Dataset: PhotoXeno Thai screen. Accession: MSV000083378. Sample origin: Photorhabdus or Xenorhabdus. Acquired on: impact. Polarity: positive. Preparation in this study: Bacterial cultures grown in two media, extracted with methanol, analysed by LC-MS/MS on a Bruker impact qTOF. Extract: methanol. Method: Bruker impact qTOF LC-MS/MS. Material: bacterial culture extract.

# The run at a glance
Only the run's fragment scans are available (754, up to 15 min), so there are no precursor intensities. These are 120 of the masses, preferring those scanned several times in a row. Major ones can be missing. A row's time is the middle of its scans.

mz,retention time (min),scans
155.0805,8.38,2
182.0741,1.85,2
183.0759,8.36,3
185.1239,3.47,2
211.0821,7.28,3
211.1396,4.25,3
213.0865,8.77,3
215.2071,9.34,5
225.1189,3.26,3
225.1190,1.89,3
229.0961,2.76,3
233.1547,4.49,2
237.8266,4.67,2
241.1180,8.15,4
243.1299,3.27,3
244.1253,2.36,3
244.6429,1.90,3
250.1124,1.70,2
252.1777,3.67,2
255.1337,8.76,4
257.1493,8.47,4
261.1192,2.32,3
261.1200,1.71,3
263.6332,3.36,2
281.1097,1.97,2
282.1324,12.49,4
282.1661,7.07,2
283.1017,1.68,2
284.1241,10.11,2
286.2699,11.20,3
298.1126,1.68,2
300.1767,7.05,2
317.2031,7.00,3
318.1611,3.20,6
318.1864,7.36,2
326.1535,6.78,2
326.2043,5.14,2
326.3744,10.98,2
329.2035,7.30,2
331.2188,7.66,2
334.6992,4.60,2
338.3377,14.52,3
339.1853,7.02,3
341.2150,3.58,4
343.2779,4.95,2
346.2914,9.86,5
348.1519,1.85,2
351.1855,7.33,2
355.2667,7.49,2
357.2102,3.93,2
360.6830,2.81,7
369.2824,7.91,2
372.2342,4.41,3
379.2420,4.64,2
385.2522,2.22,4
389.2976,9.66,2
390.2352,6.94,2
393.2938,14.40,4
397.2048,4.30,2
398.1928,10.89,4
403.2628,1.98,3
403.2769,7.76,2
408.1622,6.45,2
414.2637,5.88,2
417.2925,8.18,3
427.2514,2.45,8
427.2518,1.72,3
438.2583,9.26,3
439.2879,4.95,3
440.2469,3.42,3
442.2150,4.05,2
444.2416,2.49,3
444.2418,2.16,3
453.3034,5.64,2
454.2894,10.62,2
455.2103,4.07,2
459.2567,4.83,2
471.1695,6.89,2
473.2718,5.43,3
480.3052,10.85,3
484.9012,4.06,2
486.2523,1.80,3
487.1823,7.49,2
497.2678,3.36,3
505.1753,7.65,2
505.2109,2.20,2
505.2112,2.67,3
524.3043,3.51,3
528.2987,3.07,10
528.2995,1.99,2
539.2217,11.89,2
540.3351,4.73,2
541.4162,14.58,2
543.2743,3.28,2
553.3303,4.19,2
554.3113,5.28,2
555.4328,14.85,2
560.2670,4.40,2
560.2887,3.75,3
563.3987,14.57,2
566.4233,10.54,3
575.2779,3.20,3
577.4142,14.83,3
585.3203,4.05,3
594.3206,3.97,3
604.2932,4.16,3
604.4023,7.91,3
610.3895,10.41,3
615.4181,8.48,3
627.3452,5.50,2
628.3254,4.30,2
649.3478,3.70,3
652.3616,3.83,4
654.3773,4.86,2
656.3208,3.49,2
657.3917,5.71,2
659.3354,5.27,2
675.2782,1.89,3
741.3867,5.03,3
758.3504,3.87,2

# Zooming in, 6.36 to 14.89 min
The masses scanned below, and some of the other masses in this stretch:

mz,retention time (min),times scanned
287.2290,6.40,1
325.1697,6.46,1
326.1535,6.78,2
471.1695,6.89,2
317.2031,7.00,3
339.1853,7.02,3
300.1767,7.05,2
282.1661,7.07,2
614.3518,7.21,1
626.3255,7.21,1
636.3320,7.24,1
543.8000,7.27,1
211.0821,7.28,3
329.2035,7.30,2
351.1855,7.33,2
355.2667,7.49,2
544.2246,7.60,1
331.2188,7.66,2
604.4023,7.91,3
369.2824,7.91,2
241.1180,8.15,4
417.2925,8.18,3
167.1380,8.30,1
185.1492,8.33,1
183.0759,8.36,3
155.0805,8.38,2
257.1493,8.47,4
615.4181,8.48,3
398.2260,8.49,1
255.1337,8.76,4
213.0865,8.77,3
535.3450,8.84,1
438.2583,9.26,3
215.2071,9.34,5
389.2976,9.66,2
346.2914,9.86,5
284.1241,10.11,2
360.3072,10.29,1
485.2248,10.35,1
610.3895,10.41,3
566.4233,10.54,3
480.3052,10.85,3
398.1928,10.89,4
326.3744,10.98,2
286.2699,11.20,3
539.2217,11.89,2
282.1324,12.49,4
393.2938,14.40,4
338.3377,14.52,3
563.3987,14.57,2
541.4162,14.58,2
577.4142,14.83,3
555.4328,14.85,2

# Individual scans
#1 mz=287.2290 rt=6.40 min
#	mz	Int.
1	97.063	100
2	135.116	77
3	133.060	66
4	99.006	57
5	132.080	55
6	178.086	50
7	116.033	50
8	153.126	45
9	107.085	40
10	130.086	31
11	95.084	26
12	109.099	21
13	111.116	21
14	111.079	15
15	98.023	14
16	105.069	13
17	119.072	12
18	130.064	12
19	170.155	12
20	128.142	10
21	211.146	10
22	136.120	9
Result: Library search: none. Candidate ion formulas, none certain: C15H31N2O3+, score 0.23. By mass alone: 128.142 C8H18N+, 116.033 C4H6NO3+, 111.116 C8H15+.

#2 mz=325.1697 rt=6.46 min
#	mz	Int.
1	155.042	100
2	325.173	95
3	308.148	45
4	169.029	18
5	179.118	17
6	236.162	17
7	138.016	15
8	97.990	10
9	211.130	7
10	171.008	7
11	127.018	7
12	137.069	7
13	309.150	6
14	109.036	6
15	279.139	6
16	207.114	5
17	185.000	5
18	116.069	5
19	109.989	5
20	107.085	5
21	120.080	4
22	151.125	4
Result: Ion C14H26N2NaO5+, likely [M+Na]+ of C14H26N2O5; structure open. Confidence 0.94.
Structure candidates for C14H26N2O5 [M+Na]+, most likely first: 3-hydroxydecanoyl asparagine, CCCCCCCC(O)CC(=O)NC(CC(N)=O)C(=O)O (in silico): 0.12; other: 0.88
Peak assignments: 107.085 C8H11+; 109.036 C3H6N2NaO+; 116.069 C5H10NO2+; 138.016 C4H5NNaO3+; 179.118 C10H15N2O+; 308.148 C14H23NNaO5+ (loss of NH3); 325.173 C14H26N2NaO5+ (precursor)

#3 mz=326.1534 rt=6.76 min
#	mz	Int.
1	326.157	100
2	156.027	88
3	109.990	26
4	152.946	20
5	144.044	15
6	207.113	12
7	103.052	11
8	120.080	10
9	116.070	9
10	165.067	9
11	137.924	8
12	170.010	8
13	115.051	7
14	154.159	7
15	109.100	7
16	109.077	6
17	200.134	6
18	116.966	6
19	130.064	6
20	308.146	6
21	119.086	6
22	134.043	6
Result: Ion C14H25NNaO6+, likely [M+Na]+ of C14H25NO6; structure open. Another ion of the same compound would help confirm this. Confidence 0.91.
Peak assignments: 109.100 C8H13+; 116.070 C5H10NO2+; 119.086 C9H11+; 130.064 C9H8N+; 134.043 C4H8NO4+; 144.044 C9H6NO+; 154.159 C10H20N+; 308.146 C14H23NNaO5+ (loss of H2O); 326.157 C14H25NNaO6+ (precursor)

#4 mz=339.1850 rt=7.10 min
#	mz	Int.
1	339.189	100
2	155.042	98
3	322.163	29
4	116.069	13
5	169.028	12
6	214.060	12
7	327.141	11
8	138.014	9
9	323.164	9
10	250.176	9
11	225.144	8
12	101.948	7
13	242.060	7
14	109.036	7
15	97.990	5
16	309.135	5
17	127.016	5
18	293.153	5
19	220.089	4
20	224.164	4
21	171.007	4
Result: Ion C15H28N2NaO5+, likely [M+Na]+ of C15H28N2O5; structure open. Confidence 0.92.
Structure candidates for C15H28N2O5 [M+Na]+, most likely first: 3-hydroxyundecanoyl asparagine, CCCCCCCCC(O)CC(=O)NC(CC(N)=O)C(=O)O (in silico): 0.19; other: 0.81
Peak assignments: 109.036 C3H6N2NaO+; 116.069 C5H10NO2+; 138.014 C4H5NNaO3+; 224.164 C13H22NO2+; 322.163 C15H25NNaO5+ (loss of NH3); 339.189 C15H28N2NaO5+ (precursor)

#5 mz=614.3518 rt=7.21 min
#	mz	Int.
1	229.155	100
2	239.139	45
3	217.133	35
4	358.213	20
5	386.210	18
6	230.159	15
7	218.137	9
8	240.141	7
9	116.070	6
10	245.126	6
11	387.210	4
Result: Ion C32H48N5O7+, likely [M+H]+ of C32H47N5O7; structure open. Confidence 0.95.
Peak assignments: 116.070 C5H10NO2+; 217.133 C13H17N2O+; 245.126 C14H17N2O2+; 386.210 C21H28N3O4+

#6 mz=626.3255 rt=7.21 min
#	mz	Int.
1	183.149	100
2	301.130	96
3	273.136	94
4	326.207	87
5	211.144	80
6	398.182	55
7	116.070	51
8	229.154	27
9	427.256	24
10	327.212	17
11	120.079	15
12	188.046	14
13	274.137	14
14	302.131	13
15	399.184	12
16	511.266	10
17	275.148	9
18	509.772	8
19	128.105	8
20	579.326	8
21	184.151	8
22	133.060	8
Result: Ion C31H44N7O7+, likely [M+H]+ of C31H43N7O7; structure open. Confidence 0.93.
Peak assignments: 116.070 C5H10NO2+; 133.060 C4H9N2O3+; 183.149 C10H19N2O+; 211.144 C11H19N2O2+; 229.154 C11H21N2O3+; 398.182 C20H24N5O4+

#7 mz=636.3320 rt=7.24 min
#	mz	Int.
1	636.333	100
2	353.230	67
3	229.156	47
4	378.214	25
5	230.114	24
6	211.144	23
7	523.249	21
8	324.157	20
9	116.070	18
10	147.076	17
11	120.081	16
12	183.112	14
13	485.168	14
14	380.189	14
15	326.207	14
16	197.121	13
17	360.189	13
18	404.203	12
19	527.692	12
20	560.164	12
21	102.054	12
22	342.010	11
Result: Comes out with scan 5, and together they fit one molecule, C32H47N5O7, as [M+H]+ there and [M+Na]+ here. The ion is then C32H47N5NaO7+.
Peak assignments: 102.054 C4H8NO2+; 116.070 C5H10NO2+; 197.121 C5H17N4O4+; 636.333 C32H47N5NaO7+ (precursor)

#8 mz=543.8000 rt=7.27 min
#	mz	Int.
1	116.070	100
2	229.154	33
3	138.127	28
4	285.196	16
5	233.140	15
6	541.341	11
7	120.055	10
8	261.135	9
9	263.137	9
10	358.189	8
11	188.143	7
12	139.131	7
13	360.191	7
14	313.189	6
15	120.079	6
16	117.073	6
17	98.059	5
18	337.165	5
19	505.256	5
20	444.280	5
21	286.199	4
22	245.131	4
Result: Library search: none. Formula: undetermined. By mass alone: 138.127 C9H16N+, 116.070 C5H10NO2+.

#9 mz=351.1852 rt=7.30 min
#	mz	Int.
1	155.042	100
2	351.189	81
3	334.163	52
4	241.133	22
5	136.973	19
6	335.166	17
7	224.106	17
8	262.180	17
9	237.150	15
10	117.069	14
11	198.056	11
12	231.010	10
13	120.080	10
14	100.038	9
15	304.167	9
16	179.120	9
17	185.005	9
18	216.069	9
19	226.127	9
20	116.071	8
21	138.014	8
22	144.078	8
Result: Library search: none. Formula: undetermined. By mass alone: 116.071 C5H10NO2+.

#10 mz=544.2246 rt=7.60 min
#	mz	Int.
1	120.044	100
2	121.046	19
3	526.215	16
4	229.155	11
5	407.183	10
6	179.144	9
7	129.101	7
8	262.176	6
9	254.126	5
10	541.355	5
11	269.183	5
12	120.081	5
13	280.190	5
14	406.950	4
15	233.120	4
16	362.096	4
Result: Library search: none. Candidate ion formulas, none certain: C27H34N3O9+, score 0.27. Neutral losses: H2O to 526.215.

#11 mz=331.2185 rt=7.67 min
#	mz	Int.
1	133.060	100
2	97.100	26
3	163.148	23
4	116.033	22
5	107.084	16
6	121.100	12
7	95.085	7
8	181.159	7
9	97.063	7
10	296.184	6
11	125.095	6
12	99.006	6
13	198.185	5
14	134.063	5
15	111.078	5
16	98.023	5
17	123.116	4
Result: Ion C16H31N2O5+, likely [M+H]+ of C16H30N2O5; structure open. Confidence 0.98.
Peak assignments: 95.085 C7H11+; 97.063 C6H9O+; 97.100 C7H13+; 98.023 C4H4NO2+; 99.006 C4H3O3+; 107.084 C8H11+; 111.078 C7H11O+; 116.033 C4H6NO3+; 121.100 C9H13+; 123.116 C9H15+; 125.095 C8H13O+; 133.060 C4H9N2O3+; 163.148 C12H19+; 181.159 C12H21O+; 198.185 C12H24NO+; 296.184 C16H26NO4+ (loss of H2O + NH3)

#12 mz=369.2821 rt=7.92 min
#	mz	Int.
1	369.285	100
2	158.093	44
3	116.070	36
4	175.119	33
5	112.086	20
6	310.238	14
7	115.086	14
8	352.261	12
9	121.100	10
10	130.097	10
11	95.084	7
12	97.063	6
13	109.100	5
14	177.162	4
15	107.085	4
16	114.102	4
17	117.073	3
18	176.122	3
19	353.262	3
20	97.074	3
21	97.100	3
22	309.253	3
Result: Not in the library, but it fragments like FA 14:1 amide of arginine offset by -14.0157 = -CH2. Formula C19H36N4O3, [M+H]+. Reads as one CH2 fewer (demethylated form or lower homolog).
Peak assignments: 95.084 C7H11+; 97.074 C5H9N2+; 97.100 C7H13+; 107.085 C8H11+; 109.100 C8H13+; 112.086 C5H10N3+; 114.102 C5H12N3+; 115.086 C5H11N2O+; 116.070 C5H10NO2+; 121.100 C9H13+; 130.097 C5H12N3O+; 175.119 C6H15N4O2+; 177.162 C13H21+; 309.253 C18H33N2O2+ (loss of CH4N2O); 310.238 C18H32NO3+ (loss of CH5N3); 352.261 C19H34N3O3+ (loss of NH3); 369.285 C19H37N4O3+ (precursor)

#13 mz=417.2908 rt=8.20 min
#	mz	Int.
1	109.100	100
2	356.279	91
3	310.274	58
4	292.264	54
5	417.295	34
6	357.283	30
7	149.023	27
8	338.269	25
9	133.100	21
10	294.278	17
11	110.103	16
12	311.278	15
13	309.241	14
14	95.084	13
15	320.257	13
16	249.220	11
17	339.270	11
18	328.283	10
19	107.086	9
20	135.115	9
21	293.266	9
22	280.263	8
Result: Ion C21H41N2O6+, likely [M+H]+ of C21H40N2O6; structure open. Confidence 0.75.
Peak assignments: 95.084 C7H11+; 107.086 C8H11+; 109.100 C8H13+; 133.100 C10H13+; 135.115 C10H15+; 149.023 C8H5O3+; 249.220 C17H29O+; 280.263 C18H34NO+; 292.264 C19H34NO+; 294.278 C19H36NO+; 309.241 C19H33O3+; 310.274 C19H36NO2+; 320.257 C20H34NO2+; 328.283 C19H38NO3+ (loss of C2H3NO3); 338.269 C20H36NO3+ (loss of CH5NO3); 356.279 C20H38NO4+ (loss of CH3NO2); 417.295 C21H41N2O6+ (precursor)

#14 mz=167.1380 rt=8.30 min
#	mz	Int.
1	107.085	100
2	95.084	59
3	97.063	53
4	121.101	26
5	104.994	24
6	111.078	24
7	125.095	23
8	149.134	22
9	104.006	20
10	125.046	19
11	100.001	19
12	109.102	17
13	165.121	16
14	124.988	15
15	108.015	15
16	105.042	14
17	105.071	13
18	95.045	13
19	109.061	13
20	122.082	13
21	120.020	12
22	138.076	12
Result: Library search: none. Formula: undetermined. Neutral losses: C2H7N to 122.082.

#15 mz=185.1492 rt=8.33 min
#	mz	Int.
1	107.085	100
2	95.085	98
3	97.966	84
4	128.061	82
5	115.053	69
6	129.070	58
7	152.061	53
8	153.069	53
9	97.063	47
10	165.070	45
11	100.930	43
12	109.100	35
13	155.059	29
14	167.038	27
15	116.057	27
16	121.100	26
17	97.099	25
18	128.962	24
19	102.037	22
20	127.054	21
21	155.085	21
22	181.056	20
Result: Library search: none. Formula: undetermined.

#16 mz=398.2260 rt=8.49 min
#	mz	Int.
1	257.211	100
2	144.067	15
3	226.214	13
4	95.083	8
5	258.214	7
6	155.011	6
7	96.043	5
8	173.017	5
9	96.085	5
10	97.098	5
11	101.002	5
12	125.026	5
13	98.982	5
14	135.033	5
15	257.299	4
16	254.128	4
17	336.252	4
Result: lysophosphatidylethanolamine; LPE 12:0; C17H36NO7P; [M+H]+.
Peak assignments: 96.043 C5H6NO+; 98.982 H4O4P+; 226.214 C14H28NO+; 257.211 C15H29O3+

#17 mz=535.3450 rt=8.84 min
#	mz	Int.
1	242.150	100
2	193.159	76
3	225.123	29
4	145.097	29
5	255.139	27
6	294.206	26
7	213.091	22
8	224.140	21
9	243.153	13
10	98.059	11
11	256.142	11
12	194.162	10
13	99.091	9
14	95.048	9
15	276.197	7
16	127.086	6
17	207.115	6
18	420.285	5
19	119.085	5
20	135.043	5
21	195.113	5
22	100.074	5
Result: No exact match. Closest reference: *N=C(C(=O)NC1CC(O)CCNC(=O)C=CC(C)NC1=O)C(C)O with * = one 12:1 acyl chain ([M+H]+ 521.3334), shifted by +14.0157 (+CH2). Likely C28H46N4O6, observed as [M+H]+. Likely change: one more CH2 (methylated form or homolog). The formula is firmer than the structure.
Peak assignments: 95.048 C6H7O+; 98.059 C5H8NO+; 99.091 C5H11N2+; 100.074 C5H10NO+; 119.085 C9H11+; 127.086 C6H11N2O+; 145.097 C6H13N2O2+; 193.159 C13H21O+; 195.113 C10H15N2O2+; 207.115 C16H15+; 225.123 C11H17N2O3+; 276.197 C17H26NO2+; 294.206 C17H28NO3+; 420.285 C23H38N3O4+

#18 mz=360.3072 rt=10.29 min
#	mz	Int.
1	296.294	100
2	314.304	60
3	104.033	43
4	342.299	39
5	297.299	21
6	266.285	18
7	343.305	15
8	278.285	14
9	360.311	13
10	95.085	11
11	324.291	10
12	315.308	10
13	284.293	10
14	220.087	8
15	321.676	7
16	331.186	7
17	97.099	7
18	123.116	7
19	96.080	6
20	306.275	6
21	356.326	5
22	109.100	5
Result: Ion C20H42NO4+, likely [M+H]+ of C20H41NO4; structure open. Confidence 0.84.
Peak assignments: 95.085 C7H11+; 96.080 C6H10N+; 97.099 C7H13+; 104.033 C3H6NO3+; 109.100 C8H13+; 123.116 C9H15+; 266.285 C18H36N+ (loss of C2H6O4); 278.285 C19H36N+; 284.293 C18H38NO+ (loss of C2H4O3); 296.294 C19H38NO+ (loss of CH2O2 + H2O); 306.275 C20H36NO+ (loss of 3 H2O); 314.304 C19H40NO2+ (loss of CH2O2); 324.291 C20H38NO2+ (loss of 2 H2O); 342.299 C20H40NO3+ (loss of H2O); 360.311 C20H42NO4+ (precursor)

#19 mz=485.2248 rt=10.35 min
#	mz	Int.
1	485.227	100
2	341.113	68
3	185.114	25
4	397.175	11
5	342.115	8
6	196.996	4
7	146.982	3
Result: Ion C22H39NaO8P+, likely [M+Na]+ of C22H39O8P; structure open. Confidence 0.92. Likely class: Organic phosphoric acids and derivatives.
Structure candidates for C22H39O8P [M+Na]+, most likely first: CCCCOCCOCCOP(=O)(OCCOCCOCCCC)Oc1ccccc1 (in silico): 0.21; other: 0.79
Peak assignments: 196.996 C6H7NaO4P+; 341.113 C14H23NaO6P+; 485.227 C22H39NaO8P+ (precursor)

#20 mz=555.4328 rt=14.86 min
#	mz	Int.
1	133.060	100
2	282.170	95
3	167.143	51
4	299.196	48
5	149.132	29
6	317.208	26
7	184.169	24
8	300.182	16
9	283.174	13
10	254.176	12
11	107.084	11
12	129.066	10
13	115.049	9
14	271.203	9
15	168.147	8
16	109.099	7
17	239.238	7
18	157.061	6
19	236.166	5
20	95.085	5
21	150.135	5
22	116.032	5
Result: Ion C31H59N2O6+, likely [M+H]+ of C31H58N2O6; structure open. Confidence 0.97.
Structure candidates for C31H58N2O6 [M+H]+, most likely first: CCCCCCCCCCCCCCCC(=O)OC(CCCCCCCC)CC(=O)NC(CC(N)=O)C(=O)O (in silico): 0.15; other: 0.85
Peak assignments: 95.085 C7H11+; 107.084 C8H11+; 109.099 C8H13+; 115.049 C4H7N2O2+; 116.032 C4H6NO3+; 129.066 C5H9N2O2+; 133.060 C4H9N2O3+; 149.132 C11H17+; 157.061 C6H9N2O3+; 167.143 C11H19O+; 184.169 C11H22NO+; 236.166 C14H22NO2+; 239.238 C16H31O+; 282.170 C15H24NO4+; 317.208 C15H29N2O5+

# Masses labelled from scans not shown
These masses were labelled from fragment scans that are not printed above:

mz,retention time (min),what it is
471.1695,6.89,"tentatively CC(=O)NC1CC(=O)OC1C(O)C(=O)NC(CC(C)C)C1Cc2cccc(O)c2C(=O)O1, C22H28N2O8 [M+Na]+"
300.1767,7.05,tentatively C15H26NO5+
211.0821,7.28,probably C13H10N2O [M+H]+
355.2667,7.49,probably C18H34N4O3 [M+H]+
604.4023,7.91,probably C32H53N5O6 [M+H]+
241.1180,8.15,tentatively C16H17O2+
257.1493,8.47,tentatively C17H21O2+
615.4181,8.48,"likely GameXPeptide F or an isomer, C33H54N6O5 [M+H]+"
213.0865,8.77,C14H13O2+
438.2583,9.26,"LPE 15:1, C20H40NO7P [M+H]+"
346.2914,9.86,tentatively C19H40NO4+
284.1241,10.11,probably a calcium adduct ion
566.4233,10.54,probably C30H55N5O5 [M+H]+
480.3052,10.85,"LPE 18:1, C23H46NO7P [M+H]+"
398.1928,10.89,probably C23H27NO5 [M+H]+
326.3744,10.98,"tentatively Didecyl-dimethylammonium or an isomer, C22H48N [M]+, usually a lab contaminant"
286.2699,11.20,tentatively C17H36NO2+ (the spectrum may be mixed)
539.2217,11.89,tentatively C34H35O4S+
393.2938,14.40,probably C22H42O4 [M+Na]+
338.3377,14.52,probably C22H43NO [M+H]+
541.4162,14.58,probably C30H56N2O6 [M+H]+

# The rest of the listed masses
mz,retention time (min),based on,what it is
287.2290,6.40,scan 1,no label
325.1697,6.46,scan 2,probably C14H26N2O5 [M+Na]+
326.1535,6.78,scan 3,probably C14H25NO6 [M+Na]+
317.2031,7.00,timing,probably [M+H]+ of the molecule that gives 339.1853 (C15H28N2O5)
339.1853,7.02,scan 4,probably C15H28N2O5 [M+Na]+
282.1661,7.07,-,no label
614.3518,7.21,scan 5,probably C32H47N5O7 [M+H]+
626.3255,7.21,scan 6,probably C31H43N7O7 [M+H]+
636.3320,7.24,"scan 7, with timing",probably [M+Na]+ of the molecule that gives 614.3518 (C32H47N5O7)
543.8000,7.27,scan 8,no label
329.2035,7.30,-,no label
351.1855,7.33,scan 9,no label
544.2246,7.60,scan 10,no label
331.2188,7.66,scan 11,probably C16H30N2O5 [M+H]+
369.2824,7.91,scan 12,probably C19H36N4O3 [M+H]+
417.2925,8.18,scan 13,probably C21H40N2O6 [M+H]+
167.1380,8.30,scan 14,no label
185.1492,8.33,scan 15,no label
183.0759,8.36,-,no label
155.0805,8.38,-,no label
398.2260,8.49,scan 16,"LPE 12:0, C17H36NO7P [M+H]+"
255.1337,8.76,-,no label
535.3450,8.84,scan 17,probably C28H46N4O6 [M+H]+
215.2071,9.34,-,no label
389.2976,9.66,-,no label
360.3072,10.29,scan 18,probably C20H41NO4 [M+H]+
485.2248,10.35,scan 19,probably C22H39O8P [M+Na]+
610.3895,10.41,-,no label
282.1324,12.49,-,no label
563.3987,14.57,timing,probably [M+Na]+ of the molecule that gives 541.4162 (C30H56N2O6)
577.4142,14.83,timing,probably [M+Na]+ of the molecule that gives 555.4328 (C31H58N2O6)
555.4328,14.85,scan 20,probably C31H58N2O6 [M+H]+

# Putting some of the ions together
- At 7.02 min, 2 masses probably come from one molecule, C15H28N2O5: 339.1853 [M+Na]+ and 317.2031 [M+H]+.
- At 7.21 min, 2 masses probably come from one molecule, C32H47N5O7: 614.3518 [M+H]+ and 636.3320 [M+Na]+.
- At 14.58 min, 2 masses probably come from one molecule, C30H56N2O6: 541.4162 [M+H]+ and 563.3987 [M+Na]+.
- At 14.85 min, 2 masses probably come from one molecule, C31H58N2O6: 555.4328 [M+H]+ and 577.4142 [M+Na]+.